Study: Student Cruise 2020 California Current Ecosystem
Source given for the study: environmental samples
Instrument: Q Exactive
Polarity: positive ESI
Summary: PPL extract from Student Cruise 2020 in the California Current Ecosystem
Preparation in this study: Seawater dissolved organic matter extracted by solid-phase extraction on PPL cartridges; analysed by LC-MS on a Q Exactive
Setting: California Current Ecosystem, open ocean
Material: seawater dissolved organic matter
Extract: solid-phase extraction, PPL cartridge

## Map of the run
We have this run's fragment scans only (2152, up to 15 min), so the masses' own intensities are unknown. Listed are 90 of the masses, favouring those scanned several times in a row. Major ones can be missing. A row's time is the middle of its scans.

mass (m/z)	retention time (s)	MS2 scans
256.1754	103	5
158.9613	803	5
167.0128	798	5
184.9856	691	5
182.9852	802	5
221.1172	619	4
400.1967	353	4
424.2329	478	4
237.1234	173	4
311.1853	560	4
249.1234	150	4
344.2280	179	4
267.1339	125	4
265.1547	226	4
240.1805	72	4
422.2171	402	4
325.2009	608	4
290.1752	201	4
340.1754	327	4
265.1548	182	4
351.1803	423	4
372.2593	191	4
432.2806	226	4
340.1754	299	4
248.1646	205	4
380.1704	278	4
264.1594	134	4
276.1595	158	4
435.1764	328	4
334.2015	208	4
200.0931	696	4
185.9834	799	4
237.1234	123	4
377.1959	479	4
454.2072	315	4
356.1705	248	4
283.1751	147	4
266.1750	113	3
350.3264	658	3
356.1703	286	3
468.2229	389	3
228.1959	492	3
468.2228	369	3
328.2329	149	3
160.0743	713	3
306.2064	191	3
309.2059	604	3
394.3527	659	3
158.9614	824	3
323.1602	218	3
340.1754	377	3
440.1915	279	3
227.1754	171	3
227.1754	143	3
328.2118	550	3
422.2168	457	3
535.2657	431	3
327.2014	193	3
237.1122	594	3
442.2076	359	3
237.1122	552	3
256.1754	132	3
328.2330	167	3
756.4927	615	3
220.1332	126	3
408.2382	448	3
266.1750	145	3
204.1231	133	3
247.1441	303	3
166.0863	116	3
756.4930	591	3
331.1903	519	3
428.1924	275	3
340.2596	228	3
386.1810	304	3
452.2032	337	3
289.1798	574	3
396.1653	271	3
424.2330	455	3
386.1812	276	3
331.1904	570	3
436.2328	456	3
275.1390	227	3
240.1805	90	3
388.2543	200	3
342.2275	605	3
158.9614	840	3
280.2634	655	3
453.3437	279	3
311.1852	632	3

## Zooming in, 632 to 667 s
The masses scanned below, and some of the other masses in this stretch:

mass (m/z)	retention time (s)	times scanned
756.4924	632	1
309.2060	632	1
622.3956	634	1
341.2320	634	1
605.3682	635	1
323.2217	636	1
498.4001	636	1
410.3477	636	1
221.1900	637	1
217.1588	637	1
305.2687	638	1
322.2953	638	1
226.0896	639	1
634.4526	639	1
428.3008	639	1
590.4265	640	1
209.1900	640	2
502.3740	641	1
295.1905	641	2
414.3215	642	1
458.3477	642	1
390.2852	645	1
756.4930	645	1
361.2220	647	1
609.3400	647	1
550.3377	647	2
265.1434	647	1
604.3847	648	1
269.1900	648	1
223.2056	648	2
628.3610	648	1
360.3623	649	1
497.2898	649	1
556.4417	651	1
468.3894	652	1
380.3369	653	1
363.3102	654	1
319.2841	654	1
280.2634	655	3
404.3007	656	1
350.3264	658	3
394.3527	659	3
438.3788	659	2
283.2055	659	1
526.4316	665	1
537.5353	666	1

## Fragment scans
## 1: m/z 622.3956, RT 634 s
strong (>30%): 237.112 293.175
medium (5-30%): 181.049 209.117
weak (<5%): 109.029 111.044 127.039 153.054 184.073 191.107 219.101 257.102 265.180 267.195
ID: Best ion formula, uncertain: C34H56NO9+. (p = 0.55).
Assigned peaks:
181.049 = C9H9O4+
191.107 = C12H15O2+
209.117 = C12H17O3+
237.112 = C13H17O4+
293.175 = C17H25O4+

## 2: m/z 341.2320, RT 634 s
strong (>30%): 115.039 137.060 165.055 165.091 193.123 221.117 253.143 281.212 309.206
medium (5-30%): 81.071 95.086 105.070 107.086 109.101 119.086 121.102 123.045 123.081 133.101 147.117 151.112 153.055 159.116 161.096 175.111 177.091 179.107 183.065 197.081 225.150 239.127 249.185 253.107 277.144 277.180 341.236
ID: Ion C19H33O5+, likely [M+H]+ of C19H32O5; structure open. (p = 0.88).
Assigned peaks:
81.071 = C6H9+
95.086 = C7H11+
105.070 = C8H9+
107.086 = C8H11+
109.101 = C8H13+
115.039 = C5H7O3+
119.086 = C9H11+
121.102 = C9H13+
123.045 = C7H7O2+
123.081 = C8H11O+
133.101 = C10H13+
137.060 = C8H9O2+
147.117 = C11H15+
151.112 = C10H15O+
153.055 = C8H9O3+
161.096 = C11H13O+
165.055 = C9H9O3+
165.091 = C10H13O2+
177.091 = C11H13O2+
179.107 = C11H15O2+
183.065 = C9H11O4+
193.123 = C12H17O2+
197.081 = C10H13O4+
225.150 = C13H21O3+
249.185 = C16H25O2+ (loss of C3H8O3)
277.180 = C17H25O3+
281.212 = C17H29O3+ (loss of C2H4O2)
309.206 = C18H29O4+ (loss of CH4O)
341.236 = precursor

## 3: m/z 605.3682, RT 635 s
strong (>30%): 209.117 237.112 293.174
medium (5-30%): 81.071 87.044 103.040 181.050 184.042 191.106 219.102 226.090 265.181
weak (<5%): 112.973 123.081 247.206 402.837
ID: Low-mass fragments fit 103.040 C4H7O3+, 87.044 C4H7O2+, 81.071 C6H9+.

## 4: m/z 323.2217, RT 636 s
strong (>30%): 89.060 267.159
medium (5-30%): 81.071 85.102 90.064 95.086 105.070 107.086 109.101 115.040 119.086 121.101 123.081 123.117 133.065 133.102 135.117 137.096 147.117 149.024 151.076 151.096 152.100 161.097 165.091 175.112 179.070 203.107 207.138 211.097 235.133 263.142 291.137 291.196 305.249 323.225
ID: Ion C19H31O4+, likely [M+H]+ of C19H30O4; structure open. (p = 0.86).
Assigned peaks:
81.071 = C6H9+
85.102 = C6H13+
95.086 = C7H11+
105.070 = C8H9+
107.086 = C8H11+
109.101 = C8H13+
115.040 = C5H7O3+
119.086 = C9H11+
121.101 = C9H13+
123.081 = C8H11O+
123.117 = C9H15+
133.065 = C9H9O+
133.102 = C10H13+
135.117 = C10H15+
137.096 = C9H13O+
147.117 = C11H15+
149.024 = C8H5O3+
151.076 = C9H11O2+
151.096 = C6H15O4+
161.097 = C11H13O+
165.091 = C10H13O2+
175.112 = C12H15O+
179.070 = C10H11O3+
207.138 = C13H19O2+
211.097 = C11H15O4+
235.133 = C14H19O3+ (loss of C5H12O)
267.159 = C15H23O4+ (loss of C4H8)
291.196 = C18H27O3+ (loss of CH4O)
323.225 = precursor

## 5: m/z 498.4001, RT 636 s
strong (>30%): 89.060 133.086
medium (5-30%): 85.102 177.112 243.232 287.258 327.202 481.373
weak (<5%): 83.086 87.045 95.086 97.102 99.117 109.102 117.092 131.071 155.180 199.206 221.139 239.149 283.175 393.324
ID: [M+NH4]+ of C25H52O8; a weak lead is CCCCCCCCCCCOCCOCCOCCOCCOCCOCCOCCO or something close to it. (p = 0.55). Likely class: Organooxygen compounds.
Assigned peaks:
85.102 = C6H13+
89.060 = C4H9O2+
117.092 = C6H13O2+
133.086 = C6H13O3+
177.112 = C8H17O4+
243.232 = C15H31O2+
327.202 = C14H31O8+

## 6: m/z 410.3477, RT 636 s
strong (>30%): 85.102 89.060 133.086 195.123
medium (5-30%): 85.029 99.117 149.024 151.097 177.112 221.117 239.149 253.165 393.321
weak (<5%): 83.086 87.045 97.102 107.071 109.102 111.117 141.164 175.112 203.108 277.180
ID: Ion C21H48NO6+, likely [M+NH4]+ of C21H44O6; structure open. (p = 0.96). Likely class: Organooxygen compounds.
Assigned peaks:
85.029 = C4H5O2+
85.102 = C6H13+
99.117 = C7H15+
141.164 = C10H21+
151.097 = C6H15O4+
195.123 = C8H19O5+
239.149 = C10H23O6+
253.165 = C11H25O6+
Candidates for C21H44O6 [M+NH4]+, with the chance of each:
2-[2-[2-[2-(2-undecoxyethoxy)ethoxy]ethoxy]ethoxy]ethanol, CCCCCCCCCCCOCCOCCOCCOCCOCCO (0.11)
CCCCCCCCCCOCC(C)OCCOCCOCCOCCO (in silico) (0.06)
CCCCCCCCCCOCCCOCCOCCOCCOCCO (in silico) (0.05)
none of these (0.78)

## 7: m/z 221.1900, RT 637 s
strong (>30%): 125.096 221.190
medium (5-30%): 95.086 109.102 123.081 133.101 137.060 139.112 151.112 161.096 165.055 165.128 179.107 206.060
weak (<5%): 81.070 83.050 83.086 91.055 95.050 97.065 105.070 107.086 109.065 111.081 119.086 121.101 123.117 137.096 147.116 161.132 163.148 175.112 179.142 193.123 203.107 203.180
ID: Ion C15H25O+, likely [M+H]+ of C15H24O; structure open. (p = 0.97).
Assigned peaks:
81.070 = C6H9+
83.086 = C6H11+
91.055 = C7H7+
95.050 = C6H7O+
95.086 = C7H11+
105.070 = C8H9+
107.086 = C8H11+
109.102 = C8H13+
119.086 = C9H11+
121.101 = C9H13+
123.081 = C8H11O+ (loss of C7H14)
123.117 = C9H15+ (loss of C6H10O)
125.096 = C8H13O+ (loss of C7H12)
133.101 = C10H13+ (loss of C5H12O)
137.096 = C9H13O+ (loss of C6H12)
139.112 = C9H15O+ (loss of C6H10)
151.112 = C10H15O+ (loss of C5H10)
161.132 = C12H17+ (loss of C3H8O)
163.148 = C12H19+ (loss of C3H6O)
165.128 = C11H17O+ (loss of C4H8)
203.180 = C15H23+ (loss of H2O)
221.190 = precursor

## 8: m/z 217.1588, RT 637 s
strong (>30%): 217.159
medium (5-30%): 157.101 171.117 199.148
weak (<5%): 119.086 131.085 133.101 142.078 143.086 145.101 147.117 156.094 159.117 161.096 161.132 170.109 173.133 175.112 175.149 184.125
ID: Composition C15H21O+; not identified further. (p = 1.00).
Assigned peaks:
119.086 = C9H11+ (loss of C6H10O)
133.101 = C10H13+ (loss of C5H8O)
143.086 = C11H11+ (loss of C4H10O)
145.101 = C11H13+ (loss of C4H8O)
157.101 = C12H13+ (loss of C3H8O)
159.117 = C12H15+ (loss of C3H6O)
161.096 = C11H13O+ (loss of C4H8)
170.109 = C13H14+•
171.117 = C13H15+ (loss of C2H6O)
173.133 = C13H17+ (loss of C2H4O)
175.112 = C12H15O+ (loss of C3H6)
175.149 = C13H19+ (loss of C2H2O)
184.125 = C14H16+•
199.148 = C15H19+ (loss of H2O)
217.159 = precursor

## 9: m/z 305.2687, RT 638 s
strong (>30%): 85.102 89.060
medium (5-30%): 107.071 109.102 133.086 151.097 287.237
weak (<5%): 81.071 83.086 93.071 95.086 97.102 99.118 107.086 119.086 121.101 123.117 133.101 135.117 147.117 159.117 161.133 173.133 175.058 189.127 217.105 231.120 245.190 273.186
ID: [M+H]+ of C17H36O4; a weak lead is 2-[2-(2-undecoxyethoxy)ethoxy]ethanol, CCCCCCCCCCCOCCOCCOCCO or something close to it. (p = 0.69). Likely class: Organooxygen compounds.
Assigned peaks:
83.086 = C6H11+
85.102 = C6H13+
95.086 = C7H11+
107.071 = C4H11O3+
109.102 = C8H13+
121.101 = C9H13+
133.101 = C10H13+
151.097 = C6H15O4+

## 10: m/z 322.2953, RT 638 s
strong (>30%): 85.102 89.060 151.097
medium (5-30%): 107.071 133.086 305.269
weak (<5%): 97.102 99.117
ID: Elutes with scan 9, and the two masses fit one molecule, C17H36O4, as [M+H]+ there and [M+NH4]+ here. [M+NH4]+ of C17H36O4; a weak lead is 2-[2-(2-undecoxyethoxy)ethoxy]ethanol, CCCCCCCCCCCOCCOCCOCCO or something close to it. (p = 0.69). Likely class: Organooxygen compounds.
Assigned peaks:
85.102 = C6H13+
107.071 = C4H11O3+
151.097 = C6H15O4+
305.269 = C17H37O4+ (loss of NH3)

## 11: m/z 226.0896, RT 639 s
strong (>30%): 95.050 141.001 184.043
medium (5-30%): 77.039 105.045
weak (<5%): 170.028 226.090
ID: Ion C11H16NO2S+, likely [M+H]+ of C11H15NO2S; structure open. (p = 0.93). Likely class: Benzene and substituted derivatives.
Assigned peaks:
77.039 = C6H5+
95.050 = C6H7O+
141.001 = C6H5O2S+ (loss of C5H11N)
184.043 = C8H10NO2S+ (loss of C3H6)
226.090 = precursor
Candidates for C11H15NO2S [M+H]+, with the chance of each:
N-pent-4-en-2-ylbenzenesulfonamide, C=CCC(C)NS(=O)(=O)c1ccccc1 (0.10)
none of these (0.90)

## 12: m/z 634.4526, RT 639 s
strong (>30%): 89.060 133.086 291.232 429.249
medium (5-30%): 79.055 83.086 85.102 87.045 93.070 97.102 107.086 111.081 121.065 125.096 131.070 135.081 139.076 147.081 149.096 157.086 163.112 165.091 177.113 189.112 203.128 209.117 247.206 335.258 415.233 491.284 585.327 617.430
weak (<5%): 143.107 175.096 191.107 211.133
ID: Tentatively Nonoxynol-9, CCCCCCCCCc1ccc(OCCOCCOCCOCCOCCOCCOCCOCCOCCO)cc1 (C33H60O10, [M+NH4]+). (p = 0.59). Likely class: Phenol ethers.
Assigned peaks:
79.055 = C6H7+
83.086 = C6H11+
85.102 = C6H13+
87.045 = C4H7O2+
89.060 = C4H9O2+
93.070 = C7H9+
97.102 = C7H13+
107.086 = C8H11+
111.081 = C7H11O+
121.065 = C8H9O+
125.096 = C8H13O+
131.070 = C6H11O3+
133.086 = C6H13O3+
135.081 = C9H11O+
139.076 = C8H11O2+
143.107 = C8H15O2+
147.081 = C10H11O+
149.096 = C10H13O+
157.086 = C8H13O3+
163.112 = C11H15O+
165.091 = C10H13O2+
175.096 = C8H15O4+
177.113 = C8H17O4+
189.112 = C9H17O4+
191.107 = C12H15O2+
203.128 = C10H19O4+
209.117 = C12H17O3+
247.206 = C17H27O+
617.430 = C33H61O10+ (loss of NH3)
Candidates for C33H60O10 [M+NH4]+, with the chance of each:
Nonoxynol-9, CCCCCCCCCc1ccc(OCCOCCOCCOCCOCCOCCOCCOCCOCCO)cc1 (0.59)
CCC(C)CCC(CC)c1ccc(OCCOCCOCCOCCOCCOCCOCCOCCOCCO)cc1 (0.06)
CCC(C)CC(C)(CC)c1ccc(OCCOCCOCCOCCOCCOCCOCCOCCOCCO)cc1 (0.05)
CCCCCCCCCc1ccccc1OCCOCCOCCOCCOCCOCCOCCOCCOCCO (0.03)
none of these (0.27)

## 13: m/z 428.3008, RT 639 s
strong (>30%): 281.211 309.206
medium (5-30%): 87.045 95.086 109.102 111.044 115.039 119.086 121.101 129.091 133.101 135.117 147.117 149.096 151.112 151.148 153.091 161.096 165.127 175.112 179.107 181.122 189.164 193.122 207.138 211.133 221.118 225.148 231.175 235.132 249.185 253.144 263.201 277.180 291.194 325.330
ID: Ion C23H42NO6+, likely [M+NH4]+ of C23H38O6; structure open. (p = 0.87).
Assigned peaks:
87.045 = C4H7O2+
95.086 = C7H11+
109.102 = C8H13+
111.044 = C6H7O2+
115.039 = C5H7O3+
119.086 = C9H11+
121.101 = C9H13+
129.091 = C7H13O2+
133.101 = C10H13+
135.117 = C10H15+
147.117 = C11H15+
149.096 = C10H13O+
151.112 = C10H15O+
151.148 = C11H19+
153.091 = C9H13O2+
161.096 = C11H13O+
165.127 = C11H17O+
175.112 = C12H15O+
179.107 = C11H15O2+
181.122 = C11H17O2+
189.164 = C14H21+
193.122 = C12H17O2+
207.138 = C13H19O2+
211.133 = C12H19O3+
221.118 = C13H17O3+
231.175 = C16H23O+
249.185 = C16H25O2+
253.144 = C14H21O4+
263.201 = C17H27O2+
281.211 = C17H29O3+
309.206 = C18H29O4+

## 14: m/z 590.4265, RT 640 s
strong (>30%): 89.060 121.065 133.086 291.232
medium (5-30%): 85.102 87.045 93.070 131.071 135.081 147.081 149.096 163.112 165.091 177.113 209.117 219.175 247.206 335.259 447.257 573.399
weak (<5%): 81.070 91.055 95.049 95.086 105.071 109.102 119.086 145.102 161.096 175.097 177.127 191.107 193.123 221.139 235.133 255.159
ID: [M+NH4]+ of C31H56O9; a weak lead is CCCCCCCCCc1ccc(OCCOCCOCCOCCOCCOCCOCCOCCO)cc1 or something close to it. (p = 0.52). Likely class: Phenol ethers.
Assigned peaks:
85.102 = C6H13+
87.045 = C4H7O2+
93.070 = C7H9+
121.065 = C8H9O+
131.071 = C6H11O3+
135.081 = C9H11O+
147.081 = C10H11O+
149.096 = C10H13O+
163.112 = C11H15O+
165.091 = C10H13O2+
191.107 = C12H15O2+
209.117 = C12H17O3+
219.175 = C15H23O+
247.206 = C17H27O+
291.232 = C19H31O2+
Candidates for C31H56O9 [M+NH4]+, with the chance of each:
CCCCCCCCCc1ccc(OCCOCCOCCOCCOCCOCCOCCOCCO)cc1 (0.30)
CCCCCCC(C)(C)c1ccc(OCCOCCOCCOCCOCCOCCOCCOCCO)cc1 (0.20)
none of these (0.50)

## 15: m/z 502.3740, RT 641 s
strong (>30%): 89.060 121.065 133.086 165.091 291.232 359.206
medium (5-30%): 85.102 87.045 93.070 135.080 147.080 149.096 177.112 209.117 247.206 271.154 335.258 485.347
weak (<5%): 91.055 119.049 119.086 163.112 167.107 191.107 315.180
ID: Ion C27H52NO7+, likely [M+NH4]+ of C27H48O7; structure open. (p = 1.00). Likely class: Benzene and substituted derivatives.
Assigned peaks:
85.102 = C6H13+
87.045 = C4H7O2+
93.070 = C7H9+
121.065 = C8H9O+
135.080 = C9H11O+
147.080 = C10H11O+
149.096 = C10H13O+
163.112 = C11H15O+
165.091 = C10H13O2+
209.117 = C12H17O3+
271.154 = C14H23O5+
Candidates for C27H48O7 [M+NH4]+, with the chance of each:
CCCCCCC(C)(C)c1ccc(OCCOCCOCCOCCOCCOCCO)cc1 (0.21)
CCCCCCCCCc1ccc(OCCOCCOCCOCCOCCOCCO)cc1 (0.14)
none of these (0.65)

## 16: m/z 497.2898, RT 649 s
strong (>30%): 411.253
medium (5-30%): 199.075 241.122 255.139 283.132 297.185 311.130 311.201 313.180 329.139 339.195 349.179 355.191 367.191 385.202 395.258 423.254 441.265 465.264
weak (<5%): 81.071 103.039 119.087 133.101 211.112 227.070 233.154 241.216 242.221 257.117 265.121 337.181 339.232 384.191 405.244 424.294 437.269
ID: Best ion formula, uncertain: C30H41O6+. (p = 0.81).
Assigned peaks:
199.075 = C13H11O2+
233.154 = C15H21O2+
255.139 = C17H19O2+
297.185 = C20H25O2+
311.130 = C19H19O4+
311.201 = C21H27O2+
329.139 = C19H21O5+
339.232 = C23H31O2+
355.191 = C22H27O4+
367.191 = C23H27O4+
385.202 = C23H29O5+
405.244 = C27H33O3+ (loss of C3H8O3)
411.253 = C26H35O4+ (loss of C4H6O2)
423.254 = C27H35O4+ (loss of C3H6O2)
441.265 = C27H37O5+ (loss of C3H4O)
465.264 = C29H37O5+ (loss of CH4O)

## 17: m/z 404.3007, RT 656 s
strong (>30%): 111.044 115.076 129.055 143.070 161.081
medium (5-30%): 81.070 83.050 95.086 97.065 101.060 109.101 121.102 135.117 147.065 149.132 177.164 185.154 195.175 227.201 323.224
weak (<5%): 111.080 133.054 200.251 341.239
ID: Ion C21H42NO6+, likely [M+NH4]+ of C21H38O6; structure open. (p = 1.00).
Assigned peaks:
81.070 = C6H9+
83.050 = C5H7O+
95.086 = C7H11+
97.065 = C6H9O+
101.060 = C5H9O2+
109.101 = C8H13+
111.044 = C6H7O2+
111.080 = C7H11O+
115.076 = C6H11O2+
121.102 = C9H13+
129.055 = C6H9O3+
135.117 = C10H15+
143.070 = C7H11O3+
147.065 = C6H11O4+
149.132 = C11H17+
161.081 = C7H13O4+
177.164 = C13H21+
185.154 = C11H21O2+
195.175 = C13H23O+
227.201 = C14H27O2+
323.224 = C19H31O4+

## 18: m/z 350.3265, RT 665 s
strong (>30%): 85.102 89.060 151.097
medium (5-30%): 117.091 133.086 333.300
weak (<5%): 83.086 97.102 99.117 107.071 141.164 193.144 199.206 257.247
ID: Ion C19H44NO4+, likely [M+NH4]+ of C19H40O4; structure open. (p = 0.93). Likely class: Organooxygen compounds.
Assigned peaks:
85.102 = C6H13+
99.117 = C7H15+
107.071 = C4H11O3+
117.091 = C6H13O2+
151.097 = C6H15O4+
Candidates for C19H40O4 [M+NH4]+, with the chance of each:
2-[2-(2-tridecoxyethoxy)ethoxy]ethanol, CCCCCCCCCCCCCOCCOCCOCCO (0.46)
2-[2-[2-(11-methyldodecoxy)ethoxy]ethoxy]ethanol, CC(C)CCCCCCCCCCOCCOCCOCCO (0.05)
CCCCCCCCCCCCOCCCOCCOCCO (in silico) (0.03)
none of these (0.46)

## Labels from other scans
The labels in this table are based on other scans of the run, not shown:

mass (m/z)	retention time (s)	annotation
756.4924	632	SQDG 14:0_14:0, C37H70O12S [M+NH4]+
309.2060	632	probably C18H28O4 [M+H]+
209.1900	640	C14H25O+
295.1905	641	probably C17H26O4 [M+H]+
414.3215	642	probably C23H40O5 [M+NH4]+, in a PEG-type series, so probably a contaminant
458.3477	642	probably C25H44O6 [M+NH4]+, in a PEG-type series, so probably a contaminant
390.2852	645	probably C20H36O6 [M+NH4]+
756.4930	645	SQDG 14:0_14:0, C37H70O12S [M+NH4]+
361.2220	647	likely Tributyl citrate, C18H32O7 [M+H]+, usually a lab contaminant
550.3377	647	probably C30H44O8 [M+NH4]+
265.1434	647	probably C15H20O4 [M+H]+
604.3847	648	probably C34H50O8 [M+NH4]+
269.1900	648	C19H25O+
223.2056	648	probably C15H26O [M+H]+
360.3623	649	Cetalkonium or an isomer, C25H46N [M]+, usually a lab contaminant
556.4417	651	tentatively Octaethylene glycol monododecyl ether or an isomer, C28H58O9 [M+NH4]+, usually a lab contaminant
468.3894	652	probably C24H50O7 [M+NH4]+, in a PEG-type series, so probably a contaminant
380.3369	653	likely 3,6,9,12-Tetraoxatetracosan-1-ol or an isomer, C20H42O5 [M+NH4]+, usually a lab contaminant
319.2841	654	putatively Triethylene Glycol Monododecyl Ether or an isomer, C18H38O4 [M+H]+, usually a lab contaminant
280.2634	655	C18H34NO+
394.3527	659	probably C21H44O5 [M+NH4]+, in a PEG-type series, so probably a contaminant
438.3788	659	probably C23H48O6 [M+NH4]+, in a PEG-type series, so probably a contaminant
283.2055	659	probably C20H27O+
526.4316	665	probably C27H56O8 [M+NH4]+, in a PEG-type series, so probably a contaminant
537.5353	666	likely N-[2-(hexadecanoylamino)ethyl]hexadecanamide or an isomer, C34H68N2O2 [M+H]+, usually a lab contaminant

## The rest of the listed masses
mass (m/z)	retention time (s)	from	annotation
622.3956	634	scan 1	tentatively C34H56NO9+
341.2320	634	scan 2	probably C19H32O5 [M+H]+
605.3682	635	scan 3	no label
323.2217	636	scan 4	probably C19H30O4 [M+H]+
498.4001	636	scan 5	tentatively CCCCCCCCCCCOCCOCCOCCOCCOCCOCCOCCO or an isomer, C25H52O8 [M+NH4]+, usually a lab contaminant
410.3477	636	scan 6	probably C21H44O6 [M+NH4]+
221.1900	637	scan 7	probably C15H24O [M+H]+
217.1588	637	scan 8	C15H21O+
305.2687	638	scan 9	tentatively 2-[2-(2-undecoxyethoxy)ethoxy]ethanol or an isomer, C17H36O4 [M+H]+, usually a lab contaminant
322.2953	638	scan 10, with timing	probably [M+NH4]+ of the molecule that gives 305.2687 (tentatively 2-[2-(2-undecoxyethoxy)ethoxy]ethanol or an isomer), usually a lab contaminant
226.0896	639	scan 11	probably C11H15NO2S [M+H]+
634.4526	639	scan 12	tentatively Nonoxynol-9, C33H60O10 [M+NH4]+, usually a lab contaminant
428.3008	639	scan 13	probably C23H38O6 [M+NH4]+
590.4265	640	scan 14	tentatively CCCCCCCCCc1ccc(OCCOCCOCCOCCOCCOCCOCCOCCO)cc1 or an isomer, C31H56O9 [M+NH4]+, usually a lab contaminant
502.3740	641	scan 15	probably C27H48O7 [M+NH4]+, in a PEG-type series, so probably a contaminant
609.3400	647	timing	probably [M+Na]+ of the molecule that gives 604.3847 (C34H50O8)
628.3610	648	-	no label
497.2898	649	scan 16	tentatively C30H41O6+
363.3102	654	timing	probably [M+H]+ of the molecule that gives 380.3369 (likely 3,6,9,12-Tetraoxatetracosan-1-ol or an isomer), usually a lab contaminant
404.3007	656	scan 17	probably C21H38O6 [M+NH4]+
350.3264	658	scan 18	probably C19H40O4 [M+NH4]+, in a PEG-type series, so probably a contaminant

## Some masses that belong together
- At 638 s, 2 masses probably come from one molecule, tentatively 2-[2-(2-undecoxyethoxy)ethoxy]ethanol or an isomer (C17H36O4), usually a lab contaminant: 305.2687 [M+H]+ and 322.2953 [M+NH4]+.
- At 648 s, 2 masses probably come from one molecule, C34H50O8: 604.3847 [M+NH4]+ and 609.3400 [M+Na]+.
- At 653 s, 2 masses probably come from one molecule, likely 3,6,9,12-Tetraoxatetracosan-1-ol or an isomer (C20H42O5), usually a lab contaminant: 380.3369 [M+NH4]+ and 363.3102 [M+H]+.